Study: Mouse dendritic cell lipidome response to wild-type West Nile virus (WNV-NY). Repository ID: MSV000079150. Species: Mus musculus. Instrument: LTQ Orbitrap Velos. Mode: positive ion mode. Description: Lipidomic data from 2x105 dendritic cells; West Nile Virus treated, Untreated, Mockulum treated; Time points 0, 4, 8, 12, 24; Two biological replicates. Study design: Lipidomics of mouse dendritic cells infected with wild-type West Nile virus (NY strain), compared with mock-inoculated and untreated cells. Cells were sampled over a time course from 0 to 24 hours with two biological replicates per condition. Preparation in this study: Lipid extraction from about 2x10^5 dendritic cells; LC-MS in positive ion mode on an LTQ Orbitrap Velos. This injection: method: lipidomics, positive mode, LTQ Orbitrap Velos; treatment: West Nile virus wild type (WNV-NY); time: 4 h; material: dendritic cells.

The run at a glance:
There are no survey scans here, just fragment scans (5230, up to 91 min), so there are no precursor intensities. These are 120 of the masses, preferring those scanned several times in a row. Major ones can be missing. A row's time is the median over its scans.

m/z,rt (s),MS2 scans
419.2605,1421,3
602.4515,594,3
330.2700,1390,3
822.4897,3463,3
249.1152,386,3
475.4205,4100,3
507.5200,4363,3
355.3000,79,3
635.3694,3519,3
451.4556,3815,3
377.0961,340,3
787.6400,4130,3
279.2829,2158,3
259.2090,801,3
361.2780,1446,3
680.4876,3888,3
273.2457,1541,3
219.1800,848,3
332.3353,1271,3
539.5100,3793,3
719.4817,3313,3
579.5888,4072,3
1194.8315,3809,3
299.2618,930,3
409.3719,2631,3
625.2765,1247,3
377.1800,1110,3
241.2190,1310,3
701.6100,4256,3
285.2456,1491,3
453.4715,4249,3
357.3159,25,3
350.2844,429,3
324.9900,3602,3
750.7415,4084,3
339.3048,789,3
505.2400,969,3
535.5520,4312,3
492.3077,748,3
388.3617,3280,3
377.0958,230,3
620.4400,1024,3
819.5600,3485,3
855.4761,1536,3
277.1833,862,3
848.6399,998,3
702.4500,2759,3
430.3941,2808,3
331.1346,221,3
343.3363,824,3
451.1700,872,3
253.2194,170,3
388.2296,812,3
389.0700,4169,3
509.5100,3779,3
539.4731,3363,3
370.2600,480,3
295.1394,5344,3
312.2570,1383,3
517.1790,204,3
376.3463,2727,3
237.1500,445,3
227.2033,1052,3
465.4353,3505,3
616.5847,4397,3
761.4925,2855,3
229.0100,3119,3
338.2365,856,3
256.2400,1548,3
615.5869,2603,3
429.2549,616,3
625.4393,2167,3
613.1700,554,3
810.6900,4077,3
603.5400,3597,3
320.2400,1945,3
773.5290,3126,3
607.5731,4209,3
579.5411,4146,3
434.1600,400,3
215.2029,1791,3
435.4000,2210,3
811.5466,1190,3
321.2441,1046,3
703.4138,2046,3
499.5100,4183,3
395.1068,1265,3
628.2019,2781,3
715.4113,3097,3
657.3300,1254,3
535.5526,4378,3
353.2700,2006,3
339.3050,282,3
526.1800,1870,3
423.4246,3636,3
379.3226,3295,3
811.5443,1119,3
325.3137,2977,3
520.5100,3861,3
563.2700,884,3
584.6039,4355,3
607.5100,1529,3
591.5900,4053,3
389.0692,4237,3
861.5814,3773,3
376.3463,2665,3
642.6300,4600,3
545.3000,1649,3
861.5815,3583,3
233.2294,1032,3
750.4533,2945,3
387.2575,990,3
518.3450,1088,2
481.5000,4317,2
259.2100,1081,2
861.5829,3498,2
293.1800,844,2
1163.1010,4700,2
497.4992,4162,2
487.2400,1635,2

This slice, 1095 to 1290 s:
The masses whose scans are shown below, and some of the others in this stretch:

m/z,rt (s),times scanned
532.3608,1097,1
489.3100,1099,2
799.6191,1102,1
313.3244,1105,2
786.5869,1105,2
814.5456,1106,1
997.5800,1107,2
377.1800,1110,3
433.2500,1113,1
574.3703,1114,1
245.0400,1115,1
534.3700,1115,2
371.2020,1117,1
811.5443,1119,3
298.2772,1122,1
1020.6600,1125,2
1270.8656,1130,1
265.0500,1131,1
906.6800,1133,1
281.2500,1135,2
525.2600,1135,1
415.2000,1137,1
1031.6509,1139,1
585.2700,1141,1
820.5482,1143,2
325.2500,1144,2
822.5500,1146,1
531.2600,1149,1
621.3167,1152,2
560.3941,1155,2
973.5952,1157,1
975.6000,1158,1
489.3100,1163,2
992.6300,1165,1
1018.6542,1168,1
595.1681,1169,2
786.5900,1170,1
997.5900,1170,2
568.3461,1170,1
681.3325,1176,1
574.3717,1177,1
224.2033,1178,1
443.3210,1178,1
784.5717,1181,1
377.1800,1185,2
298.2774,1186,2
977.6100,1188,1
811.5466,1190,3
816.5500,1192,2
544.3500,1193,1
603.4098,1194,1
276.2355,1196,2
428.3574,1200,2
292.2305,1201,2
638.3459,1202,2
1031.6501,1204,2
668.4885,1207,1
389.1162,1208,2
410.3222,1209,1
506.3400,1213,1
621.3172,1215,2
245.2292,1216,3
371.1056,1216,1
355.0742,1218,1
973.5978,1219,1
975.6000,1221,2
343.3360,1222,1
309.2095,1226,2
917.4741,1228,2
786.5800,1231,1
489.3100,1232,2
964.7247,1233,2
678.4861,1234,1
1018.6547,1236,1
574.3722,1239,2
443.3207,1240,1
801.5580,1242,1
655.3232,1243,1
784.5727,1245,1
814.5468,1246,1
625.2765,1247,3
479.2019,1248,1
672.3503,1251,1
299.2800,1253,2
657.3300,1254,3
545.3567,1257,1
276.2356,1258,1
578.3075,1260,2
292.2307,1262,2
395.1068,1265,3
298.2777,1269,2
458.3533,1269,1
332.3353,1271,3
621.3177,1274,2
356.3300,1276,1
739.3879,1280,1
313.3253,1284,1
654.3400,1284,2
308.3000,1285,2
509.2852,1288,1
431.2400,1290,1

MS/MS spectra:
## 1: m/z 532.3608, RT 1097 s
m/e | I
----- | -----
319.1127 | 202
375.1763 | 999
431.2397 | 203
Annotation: Formula candidates: C38H46NO+, score 0.54. If right, neutral C38H45NO, [M+H]+. If C38H46NO+: fragments: 431.2397 C32H31O+, 375.1763 C28H23O+, 319.1127 C24H15O+. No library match.

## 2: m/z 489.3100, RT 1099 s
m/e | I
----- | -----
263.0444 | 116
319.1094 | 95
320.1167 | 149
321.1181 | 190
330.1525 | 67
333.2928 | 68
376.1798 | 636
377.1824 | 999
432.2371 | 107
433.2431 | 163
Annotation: Formula candidates: C25H45O9+, score 0.40. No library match.

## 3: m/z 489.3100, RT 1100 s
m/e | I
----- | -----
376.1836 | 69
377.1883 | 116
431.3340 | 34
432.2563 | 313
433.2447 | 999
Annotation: Best ion formula, uncertain: C29H44O4P+. What was isolated is the M+2 isotope of that ion.

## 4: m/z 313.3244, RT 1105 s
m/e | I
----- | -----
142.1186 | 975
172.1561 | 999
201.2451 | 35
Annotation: The ion is C19H41N2O+. This scan alone may not settle the call.

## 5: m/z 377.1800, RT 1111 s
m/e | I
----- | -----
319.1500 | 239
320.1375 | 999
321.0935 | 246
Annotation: Formula candidates: C25H21N4+, score 0.12. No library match.

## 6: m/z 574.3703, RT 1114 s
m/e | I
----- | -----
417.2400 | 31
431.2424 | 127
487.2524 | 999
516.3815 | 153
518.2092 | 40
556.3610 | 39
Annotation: Formula candidates: C35H48N3O4+, score 0.08. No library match.

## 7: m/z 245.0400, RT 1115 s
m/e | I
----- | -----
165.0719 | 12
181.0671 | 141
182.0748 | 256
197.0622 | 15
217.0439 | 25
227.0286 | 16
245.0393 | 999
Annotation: Best ion formula, uncertain: C14H10ClO2+. (p = 0.66).
Peak formulas, by exact mass:
m/z 165.0719 C13H9+ (CHClO2 lost)
m/z 181.0671 C13H9O+ (CHClO lost)
m/z 197.0622 C13H9O2+ (CHCl lost)
m/z 217.0439 C13H10ClO+ (CO lost)
m/z 227.0286 C14H8ClO+ (H2O lost)
m/z 245.0393 precursor

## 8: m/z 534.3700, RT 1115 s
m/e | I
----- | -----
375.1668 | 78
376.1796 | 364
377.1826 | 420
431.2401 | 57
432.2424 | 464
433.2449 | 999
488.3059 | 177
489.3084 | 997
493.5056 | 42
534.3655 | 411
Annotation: Formula candidates: C27H52NO9+, score 0.08. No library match.

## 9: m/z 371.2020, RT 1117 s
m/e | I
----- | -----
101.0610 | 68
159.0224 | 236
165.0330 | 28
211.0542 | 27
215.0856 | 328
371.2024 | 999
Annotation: Likely metal adduct ion. (p = 0.51)

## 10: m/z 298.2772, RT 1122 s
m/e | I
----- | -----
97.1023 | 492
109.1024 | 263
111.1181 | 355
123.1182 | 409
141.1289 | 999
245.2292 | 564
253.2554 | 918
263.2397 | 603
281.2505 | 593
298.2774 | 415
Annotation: Best ion formula, uncertain: C18H36NO2+. (p = 0.79).
Peak formulas, by exact mass:
m/z 97.1023 C7H13+
m/z 109.1024 C8H13+
m/z 111.1181 C8H15+
m/z 123.1182 C9H15+
m/z 141.1289 C9H17O+
m/z 245.2292 C18H29+ (2 H2O + NH3 lost)
m/z 253.2554 C17H33O+ (CH3NO lost)
m/z 263.2397 C18H31O+ (H2O + NH3 lost)
m/z 281.2505 C18H33O2+ (NH3 lost)
m/z 298.2774 precursor

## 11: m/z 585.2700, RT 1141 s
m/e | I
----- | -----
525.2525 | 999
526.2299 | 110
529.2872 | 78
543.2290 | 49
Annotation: Best ion formula, uncertain: C30H42NaO10+. (p = 0.52).
Peak formulas, by exact mass:
m/z 525.2525 C28H38NaO8+ (C2H4O2 lost)
m/z 543.2290 C27H36NaO10+ (C3H6 lost)

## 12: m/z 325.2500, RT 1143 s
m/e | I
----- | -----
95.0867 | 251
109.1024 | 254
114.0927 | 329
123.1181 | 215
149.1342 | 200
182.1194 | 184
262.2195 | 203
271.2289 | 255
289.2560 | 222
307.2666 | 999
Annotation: No formula scored well. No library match.

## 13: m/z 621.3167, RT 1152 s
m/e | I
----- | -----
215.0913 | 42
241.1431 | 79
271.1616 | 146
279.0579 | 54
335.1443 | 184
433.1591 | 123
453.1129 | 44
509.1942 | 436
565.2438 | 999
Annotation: The ion is C33H51O7P2+. This scan alone may not settle the call.

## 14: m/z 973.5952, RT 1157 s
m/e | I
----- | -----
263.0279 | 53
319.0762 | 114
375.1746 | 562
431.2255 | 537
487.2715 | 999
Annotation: Ion C58H87O8P2+, likely [2M+H]+ of C29H43O4P; structure open. Another ion of the same compound would help confirm this. (p = 0.81)

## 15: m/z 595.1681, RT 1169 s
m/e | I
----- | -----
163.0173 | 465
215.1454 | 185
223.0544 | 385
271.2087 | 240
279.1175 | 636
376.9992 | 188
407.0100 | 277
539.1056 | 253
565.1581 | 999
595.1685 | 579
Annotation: Neutral losses: CH2O to 565.1581, C4H8 to 539.1056. Formula candidates: C25H32NaO15+, score 0.11. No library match.

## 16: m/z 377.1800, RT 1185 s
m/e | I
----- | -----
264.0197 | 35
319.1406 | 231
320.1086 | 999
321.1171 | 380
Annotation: Neutral losses: C4H8 to 321.1171. Formula candidates: C21H29O4S+, score 0.39; C15H30NaO9+, score 0.10. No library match.

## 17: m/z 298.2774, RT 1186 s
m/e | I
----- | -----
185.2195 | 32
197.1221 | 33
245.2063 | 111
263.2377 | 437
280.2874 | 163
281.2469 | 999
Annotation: The ion is C18H36NO2+.

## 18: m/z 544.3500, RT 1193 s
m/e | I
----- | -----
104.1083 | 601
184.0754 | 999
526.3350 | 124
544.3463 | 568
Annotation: Likely the lipid LPC 20:4 (C28H50NO7P, [M+H]+). (p = 0.88).
Peak formulas, by exact mass:
m/z 104.1083 C5H14NO+
m/z 184.0754 C5H15NO4P+
m/z 526.3350 C28H49NO6P+ (H2O lost)
m/z 544.3463 precursor

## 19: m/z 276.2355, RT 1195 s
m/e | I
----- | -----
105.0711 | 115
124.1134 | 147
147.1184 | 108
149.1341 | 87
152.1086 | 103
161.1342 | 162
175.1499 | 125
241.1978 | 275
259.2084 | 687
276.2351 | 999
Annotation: A weak lead: FA 18:4 amide, C18H29NO, [M+H]+. (p = 0.79).
Peak formulas, by exact mass:
m/z 105.0711 C8H9+
m/z 124.1134 C8H14N+
m/z 147.1184 C11H15+
m/z 149.1341 C11H17+
m/z 152.1086 C9H14NO+
m/z 161.1342 C12H17+
m/z 175.1499 C13H19+
m/z 241.1978 C18H25+ (H2O + NH3 lost)
m/z 259.2084 C18H27O+ (NH3 lost)
m/z 276.2351 precursor

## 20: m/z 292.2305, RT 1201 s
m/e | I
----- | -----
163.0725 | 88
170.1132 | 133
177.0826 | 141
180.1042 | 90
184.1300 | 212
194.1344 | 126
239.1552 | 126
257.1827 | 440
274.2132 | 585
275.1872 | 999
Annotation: Best ion formula, uncertain: C18H30NO2+. This scan alone may not settle the call. Some main peaks are unassigned, so the spectrum may be mixed.

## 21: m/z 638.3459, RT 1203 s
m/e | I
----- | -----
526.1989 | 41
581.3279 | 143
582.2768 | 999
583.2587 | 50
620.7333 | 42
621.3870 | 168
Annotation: Formula candidates: C29H52NO14+, score 0.08. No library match.

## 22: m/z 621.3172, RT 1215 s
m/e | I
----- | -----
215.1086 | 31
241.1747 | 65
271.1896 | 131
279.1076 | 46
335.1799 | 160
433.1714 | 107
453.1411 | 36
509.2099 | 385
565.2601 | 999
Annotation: Ion C33H51O7P2+, likely [M+H]+ of C33H50O7P2; structure open. (p = 0.89). Class: Benzene and substituted derivatives. This scan alone may not settle the call.
Ranked candidates for C33H50O7P2 [M+H]+:
CC(C)(C)c1ccc(OP2OCC3(CO2)COP(=O)(Oc2ccc(C(C)(C)C)cc2C(C)(C)C)OC3)c(C(C)(C)C)c1 (29%)
CC(C)(C)c1ccc(OP2(=O)OCC3(CO2)COP(=O)(c2ccc(C(C)(C)C)cc2C(C)(C)C)OC3)c(C(C)(C)C)c1 (in silico) (3%)
not listed (68%)
Peak formulas, by exact mass:
m/z 433.1714 C23H31O4P2+
m/z 565.2601 C29H43O7P2+ (C4H8 lost)

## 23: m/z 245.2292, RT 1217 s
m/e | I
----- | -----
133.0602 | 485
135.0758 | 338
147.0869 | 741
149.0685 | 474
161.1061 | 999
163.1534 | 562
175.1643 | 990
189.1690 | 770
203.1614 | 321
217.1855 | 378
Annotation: The ion is C18H29+. This scan alone may not settle the call. Some main peaks are unassigned, so the spectrum may be mixed.

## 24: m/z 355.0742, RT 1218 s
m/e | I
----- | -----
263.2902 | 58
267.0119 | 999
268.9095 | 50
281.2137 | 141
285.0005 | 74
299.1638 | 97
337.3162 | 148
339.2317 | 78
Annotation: Likely siloxane background ion. This scan alone may not settle the call. (p = 0.92)

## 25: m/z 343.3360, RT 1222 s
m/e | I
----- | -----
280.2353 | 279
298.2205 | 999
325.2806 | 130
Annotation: Best ion formula, uncertain: C20H43N2O2+. This scan alone may not settle the call. Some main peaks are unassigned, so the spectrum may be mixed.

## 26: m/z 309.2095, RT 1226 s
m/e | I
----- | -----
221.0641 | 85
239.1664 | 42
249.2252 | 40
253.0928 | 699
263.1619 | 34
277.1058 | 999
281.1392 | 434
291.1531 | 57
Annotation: The ion is C18H29O4+. This scan alone may not settle the call. Some main peaks are unassigned, so the spectrum may be mixed.

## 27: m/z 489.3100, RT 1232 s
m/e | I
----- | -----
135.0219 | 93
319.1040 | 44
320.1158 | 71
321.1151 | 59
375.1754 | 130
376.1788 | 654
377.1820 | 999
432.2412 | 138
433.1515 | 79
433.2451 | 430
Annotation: Neutral losses: C4H8 to 433.2451. Formula candidates: C25H45O9+, score 0.40. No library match.

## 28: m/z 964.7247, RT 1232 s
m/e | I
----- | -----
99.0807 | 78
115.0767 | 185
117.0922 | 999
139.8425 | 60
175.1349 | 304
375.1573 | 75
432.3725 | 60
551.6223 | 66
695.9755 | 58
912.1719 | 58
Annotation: [M+NH4]+ of C48H98O17, probably CC(O)COC(C)COC(C)COC(C)COC(C)COC(C)COC(C)COC(C)COC(C)COC(C)COC(C)COC(C)COC(C)COC(C)COC(C)COC(C)CO. (p = 0.72). Class: Organooxygen compounds.
Ranked candidates for C48H98O17 [M+NH4]+:
CC(O)COC(C)COC(C)COC(C)COC(C)COC(C)COC(C)COC(C)COC(C)COC(C)COC(C)COC(C)COC(C)COC(C)COC(C)COC(C)CO (72%)
not listed (28%)
Peak formulas, by exact mass:
m/z 99.0807 C6H11O+
m/z 115.0767 C6H11O2+
m/z 117.0922 C6H13O2+
m/z 175.1349 C9H19O3+
m/z 432.3725 C24H50NO5+
m/z 551.6223 C38H79O+

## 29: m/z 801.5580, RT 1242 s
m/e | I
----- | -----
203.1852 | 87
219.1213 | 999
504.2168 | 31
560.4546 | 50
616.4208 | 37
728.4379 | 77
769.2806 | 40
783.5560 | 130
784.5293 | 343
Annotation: Neutral losses: NH3 to 784.5293, H2O to 783.5560. No formula scored well. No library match.

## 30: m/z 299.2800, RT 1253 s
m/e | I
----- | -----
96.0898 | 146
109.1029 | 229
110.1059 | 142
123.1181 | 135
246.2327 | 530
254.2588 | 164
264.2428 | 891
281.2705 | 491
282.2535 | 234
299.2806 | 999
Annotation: Best ion formula, uncertain: C18H36NO2+. What was isolated is the M+1 isotope of that ion.

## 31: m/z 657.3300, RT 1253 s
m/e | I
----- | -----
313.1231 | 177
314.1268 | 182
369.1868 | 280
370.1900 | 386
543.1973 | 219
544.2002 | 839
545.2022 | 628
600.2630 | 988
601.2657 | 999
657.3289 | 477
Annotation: Neutral losses: C4H8 to 601.2657. No formula scored well. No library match.

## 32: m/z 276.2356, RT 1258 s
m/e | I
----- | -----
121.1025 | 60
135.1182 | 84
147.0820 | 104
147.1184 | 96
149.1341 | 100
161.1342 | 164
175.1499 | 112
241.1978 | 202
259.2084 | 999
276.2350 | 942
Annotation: Best ion formula, uncertain: C18H30NO+. (p = 0.74).
Peak formulas, by exact mass:
m/z 121.1025 C9H13+
m/z 135.1182 C10H15+
m/z 147.0820 C10H11O+
m/z 147.1184 C11H15+
m/z 149.1341 C11H17+
m/z 161.1342 C12H17+
m/z 175.1499 C13H19+
m/z 241.1978 C18H25+ (H2O + NH3 lost)
m/z 259.2084 C18H27O+ (NH3 lost)
m/z 276.2350 precursor

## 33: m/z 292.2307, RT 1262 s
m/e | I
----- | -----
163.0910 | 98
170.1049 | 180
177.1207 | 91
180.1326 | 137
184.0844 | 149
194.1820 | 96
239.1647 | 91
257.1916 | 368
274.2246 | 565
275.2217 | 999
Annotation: Best ion formula, uncertain: C18H30NO2+.

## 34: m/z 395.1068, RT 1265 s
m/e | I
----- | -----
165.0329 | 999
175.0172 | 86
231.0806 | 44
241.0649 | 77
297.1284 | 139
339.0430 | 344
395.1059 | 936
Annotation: Neutral losses: C4H8 to 339.0430, H3PO4 to 297.1284. No formula scored well. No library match.

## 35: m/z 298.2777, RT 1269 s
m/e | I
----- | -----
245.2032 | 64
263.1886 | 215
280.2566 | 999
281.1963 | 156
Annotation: Best ion formula, uncertain: C18H36NO2+. Some main peaks are unassigned, so the spectrum may be mixed.

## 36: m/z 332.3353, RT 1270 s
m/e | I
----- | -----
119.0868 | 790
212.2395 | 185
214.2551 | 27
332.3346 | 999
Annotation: Likely dodecyl-[(4-ethylphenyl)methyl]-dimethylazanium, CCCCCCCCCCCC[N+](C)(C)Cc1ccc(CC)cc1 or a close isomer (C23H42N, [M]+). (p = 0.72). Class: Benzene and substituted derivatives.
Peak formulas, by exact mass:
m/z 119.0868 C9H11+
m/z 212.2395 C14H30N+
m/z 332.3346 precursor

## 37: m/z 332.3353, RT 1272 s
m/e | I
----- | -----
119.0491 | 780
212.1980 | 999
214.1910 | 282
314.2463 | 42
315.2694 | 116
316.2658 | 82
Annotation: The ion is C23H42N+. This scan alone may not settle the call. Some main peaks are unassigned, so the spectrum may be mixed.

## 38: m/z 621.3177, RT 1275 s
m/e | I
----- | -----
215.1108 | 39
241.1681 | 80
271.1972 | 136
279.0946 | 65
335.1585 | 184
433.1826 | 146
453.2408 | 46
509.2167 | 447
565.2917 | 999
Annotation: Ion C33H51O7P2+, likely [M+H]+ of C33H50O7P2; structure open. (p = 0.89). Class: Benzene and substituted derivatives. This scan alone may not settle the call.
Ranked candidates for C33H50O7P2 [M+H]+:
CC(C)(C)c1ccc(OP2OCC3(CO2)COP(=O)(Oc2ccc(C(C)(C)C)cc2C(C)(C)C)OC3)c(C(C)(C)C)c1 (29%)
CC(C)(C)c1ccc(OP2(=O)OCC3(CO2)COP(=O)(c2ccc(C(C)(C)C)cc2C(C)(C)C)OC3)c(C(C)(C)C)c1 (in silico) (3%)
not listed (68%)
Peak formulas, by exact mass:
m/z 565.2917 C30H47O6P2+ (C3H4O lost)

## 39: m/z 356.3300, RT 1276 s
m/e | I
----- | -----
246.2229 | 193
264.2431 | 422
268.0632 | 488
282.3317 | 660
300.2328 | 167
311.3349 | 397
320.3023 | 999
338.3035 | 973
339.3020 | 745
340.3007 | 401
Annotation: Neutral losses: NH3 to 339.3020, C2H2O3 to 282.3317. No formula scored well. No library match.

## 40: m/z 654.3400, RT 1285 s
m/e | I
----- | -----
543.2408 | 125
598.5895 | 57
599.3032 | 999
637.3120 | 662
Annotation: Neutral losses: NH3 to 637.3120. Formula candidates: C35H48N3O9+, score 0.10. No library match.

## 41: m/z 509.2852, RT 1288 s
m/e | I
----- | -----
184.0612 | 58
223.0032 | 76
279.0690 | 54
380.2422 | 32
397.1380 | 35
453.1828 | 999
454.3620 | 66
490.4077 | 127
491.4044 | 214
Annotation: Best ion formula, uncertain: C29H43NaO4P+. Another ion of the same compound would help confirm this.

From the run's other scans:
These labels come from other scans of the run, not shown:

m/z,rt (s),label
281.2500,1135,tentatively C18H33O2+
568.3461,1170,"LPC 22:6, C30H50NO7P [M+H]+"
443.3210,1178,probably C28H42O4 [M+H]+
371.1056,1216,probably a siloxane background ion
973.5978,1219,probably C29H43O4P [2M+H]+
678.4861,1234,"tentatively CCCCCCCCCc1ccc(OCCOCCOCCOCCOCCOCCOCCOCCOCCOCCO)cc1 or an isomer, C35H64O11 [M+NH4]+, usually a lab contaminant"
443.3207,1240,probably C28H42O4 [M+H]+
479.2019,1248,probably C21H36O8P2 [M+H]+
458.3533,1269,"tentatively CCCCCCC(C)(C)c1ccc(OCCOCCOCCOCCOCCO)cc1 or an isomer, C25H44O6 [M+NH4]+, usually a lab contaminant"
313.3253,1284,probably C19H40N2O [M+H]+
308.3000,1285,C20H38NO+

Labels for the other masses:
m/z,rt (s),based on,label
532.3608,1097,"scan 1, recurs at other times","unknown (perhaps background, or a peak's tail)"
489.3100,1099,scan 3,perhaps an isotope peak of C29H44O4P+
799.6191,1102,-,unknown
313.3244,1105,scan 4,probably C19H41N2O+
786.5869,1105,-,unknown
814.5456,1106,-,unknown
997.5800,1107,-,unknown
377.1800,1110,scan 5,unknown
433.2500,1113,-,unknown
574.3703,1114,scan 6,unknown
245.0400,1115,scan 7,tentatively C14H10ClO2+
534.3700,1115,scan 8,unknown
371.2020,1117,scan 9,probably a metal adduct ion
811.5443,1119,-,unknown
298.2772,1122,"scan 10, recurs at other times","tentatively C18H36NO2+ (perhaps background, or a peak's tail)"
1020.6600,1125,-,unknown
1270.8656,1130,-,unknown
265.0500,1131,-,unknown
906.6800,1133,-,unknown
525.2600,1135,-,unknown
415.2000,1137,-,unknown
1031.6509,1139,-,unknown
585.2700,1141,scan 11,tentatively C30H42NaO10+
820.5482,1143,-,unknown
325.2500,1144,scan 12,unknown
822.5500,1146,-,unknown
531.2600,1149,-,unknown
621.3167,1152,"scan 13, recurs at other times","probably C33H51O7P2+ (perhaps background, or a peak's tail)"
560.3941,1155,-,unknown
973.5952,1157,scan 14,probably C29H43O4P [2M+H]+
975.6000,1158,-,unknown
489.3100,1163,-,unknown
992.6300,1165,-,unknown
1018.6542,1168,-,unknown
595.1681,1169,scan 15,unknown
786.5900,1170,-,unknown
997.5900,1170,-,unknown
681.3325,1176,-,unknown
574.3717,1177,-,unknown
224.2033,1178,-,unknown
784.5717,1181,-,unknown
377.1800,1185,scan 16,unknown
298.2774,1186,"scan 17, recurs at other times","probably C18H36NO2+ (perhaps background, or a peak's tail)"
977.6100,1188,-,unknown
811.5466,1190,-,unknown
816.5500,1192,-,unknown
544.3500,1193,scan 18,"likely LPC 20:4, C28H50NO7P [M+H]+"
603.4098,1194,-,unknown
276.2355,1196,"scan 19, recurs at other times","tentatively FA 18:4 amide, C18H29NO [M+H]+ (perhaps background, or a peak's tail)"
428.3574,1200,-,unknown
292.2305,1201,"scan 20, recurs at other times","tentatively C18H30NO2+ (the spectrum may be mixed) (perhaps background, or a peak's tail)"
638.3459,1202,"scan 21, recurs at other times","unknown (perhaps background, or a peak's tail)"
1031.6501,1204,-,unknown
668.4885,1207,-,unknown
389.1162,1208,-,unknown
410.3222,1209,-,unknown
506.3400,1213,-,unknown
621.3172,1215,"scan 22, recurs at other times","probably C33H50O7P2 [M+H]+ (perhaps background, or a peak's tail)"
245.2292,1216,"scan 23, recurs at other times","probably C18H29+ (the spectrum may be mixed) (perhaps background, or a peak's tail)"
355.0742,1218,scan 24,probably a siloxane background ion
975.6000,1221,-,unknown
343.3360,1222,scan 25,tentatively C20H43N2O2+ (the spectrum may be mixed)
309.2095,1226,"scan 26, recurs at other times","probably C18H29O4+ (the spectrum may be mixed) (perhaps background, or a peak's tail)"
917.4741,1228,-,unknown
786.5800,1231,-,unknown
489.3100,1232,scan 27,unknown
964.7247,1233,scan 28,"likely CC(O)COC(C)COC(C)COC(C)COC(C)COC(C)COC(C)COC(C)COC(C)COC(C)COC(C)COC(C)COC(C)COC(C)COC(C)COC(C)CO, C48H98O17 [M+NH4]+, usually a lab contaminant"
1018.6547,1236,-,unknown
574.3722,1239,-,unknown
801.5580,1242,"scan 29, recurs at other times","unknown (perhaps background, or a peak's tail)"
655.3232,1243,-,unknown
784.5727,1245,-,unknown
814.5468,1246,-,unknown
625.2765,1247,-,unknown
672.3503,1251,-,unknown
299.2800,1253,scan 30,perhaps an isotope peak of C18H36NO2+
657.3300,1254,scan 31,unknown
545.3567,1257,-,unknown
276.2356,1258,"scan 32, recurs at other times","tentatively C18H30NO+ (perhaps background, or a peak's tail)"
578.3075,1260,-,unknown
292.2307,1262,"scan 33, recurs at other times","tentatively C18H30NO2+ (perhaps background, or a peak's tail)"
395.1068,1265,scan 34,unknown
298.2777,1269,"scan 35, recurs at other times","tentatively C18H36NO2+ (the spectrum may be mixed) (perhaps background, or a peak's tail)"
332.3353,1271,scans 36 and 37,"likely dodecyl-[(4-ethylphenyl)methyl]-dimethylazanium or an isomer, C23H42N [M]+, usually a lab contaminant"
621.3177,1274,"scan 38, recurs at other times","probably C33H50O7P2 [M+H]+ (perhaps background, or a peak's tail)"
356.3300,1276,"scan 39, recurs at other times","unknown (perhaps background, or a peak's tail)"
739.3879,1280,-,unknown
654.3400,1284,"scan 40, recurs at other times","unknown (perhaps background, or a peak's tail)"
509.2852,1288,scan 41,tentatively C29H43NaO4P+
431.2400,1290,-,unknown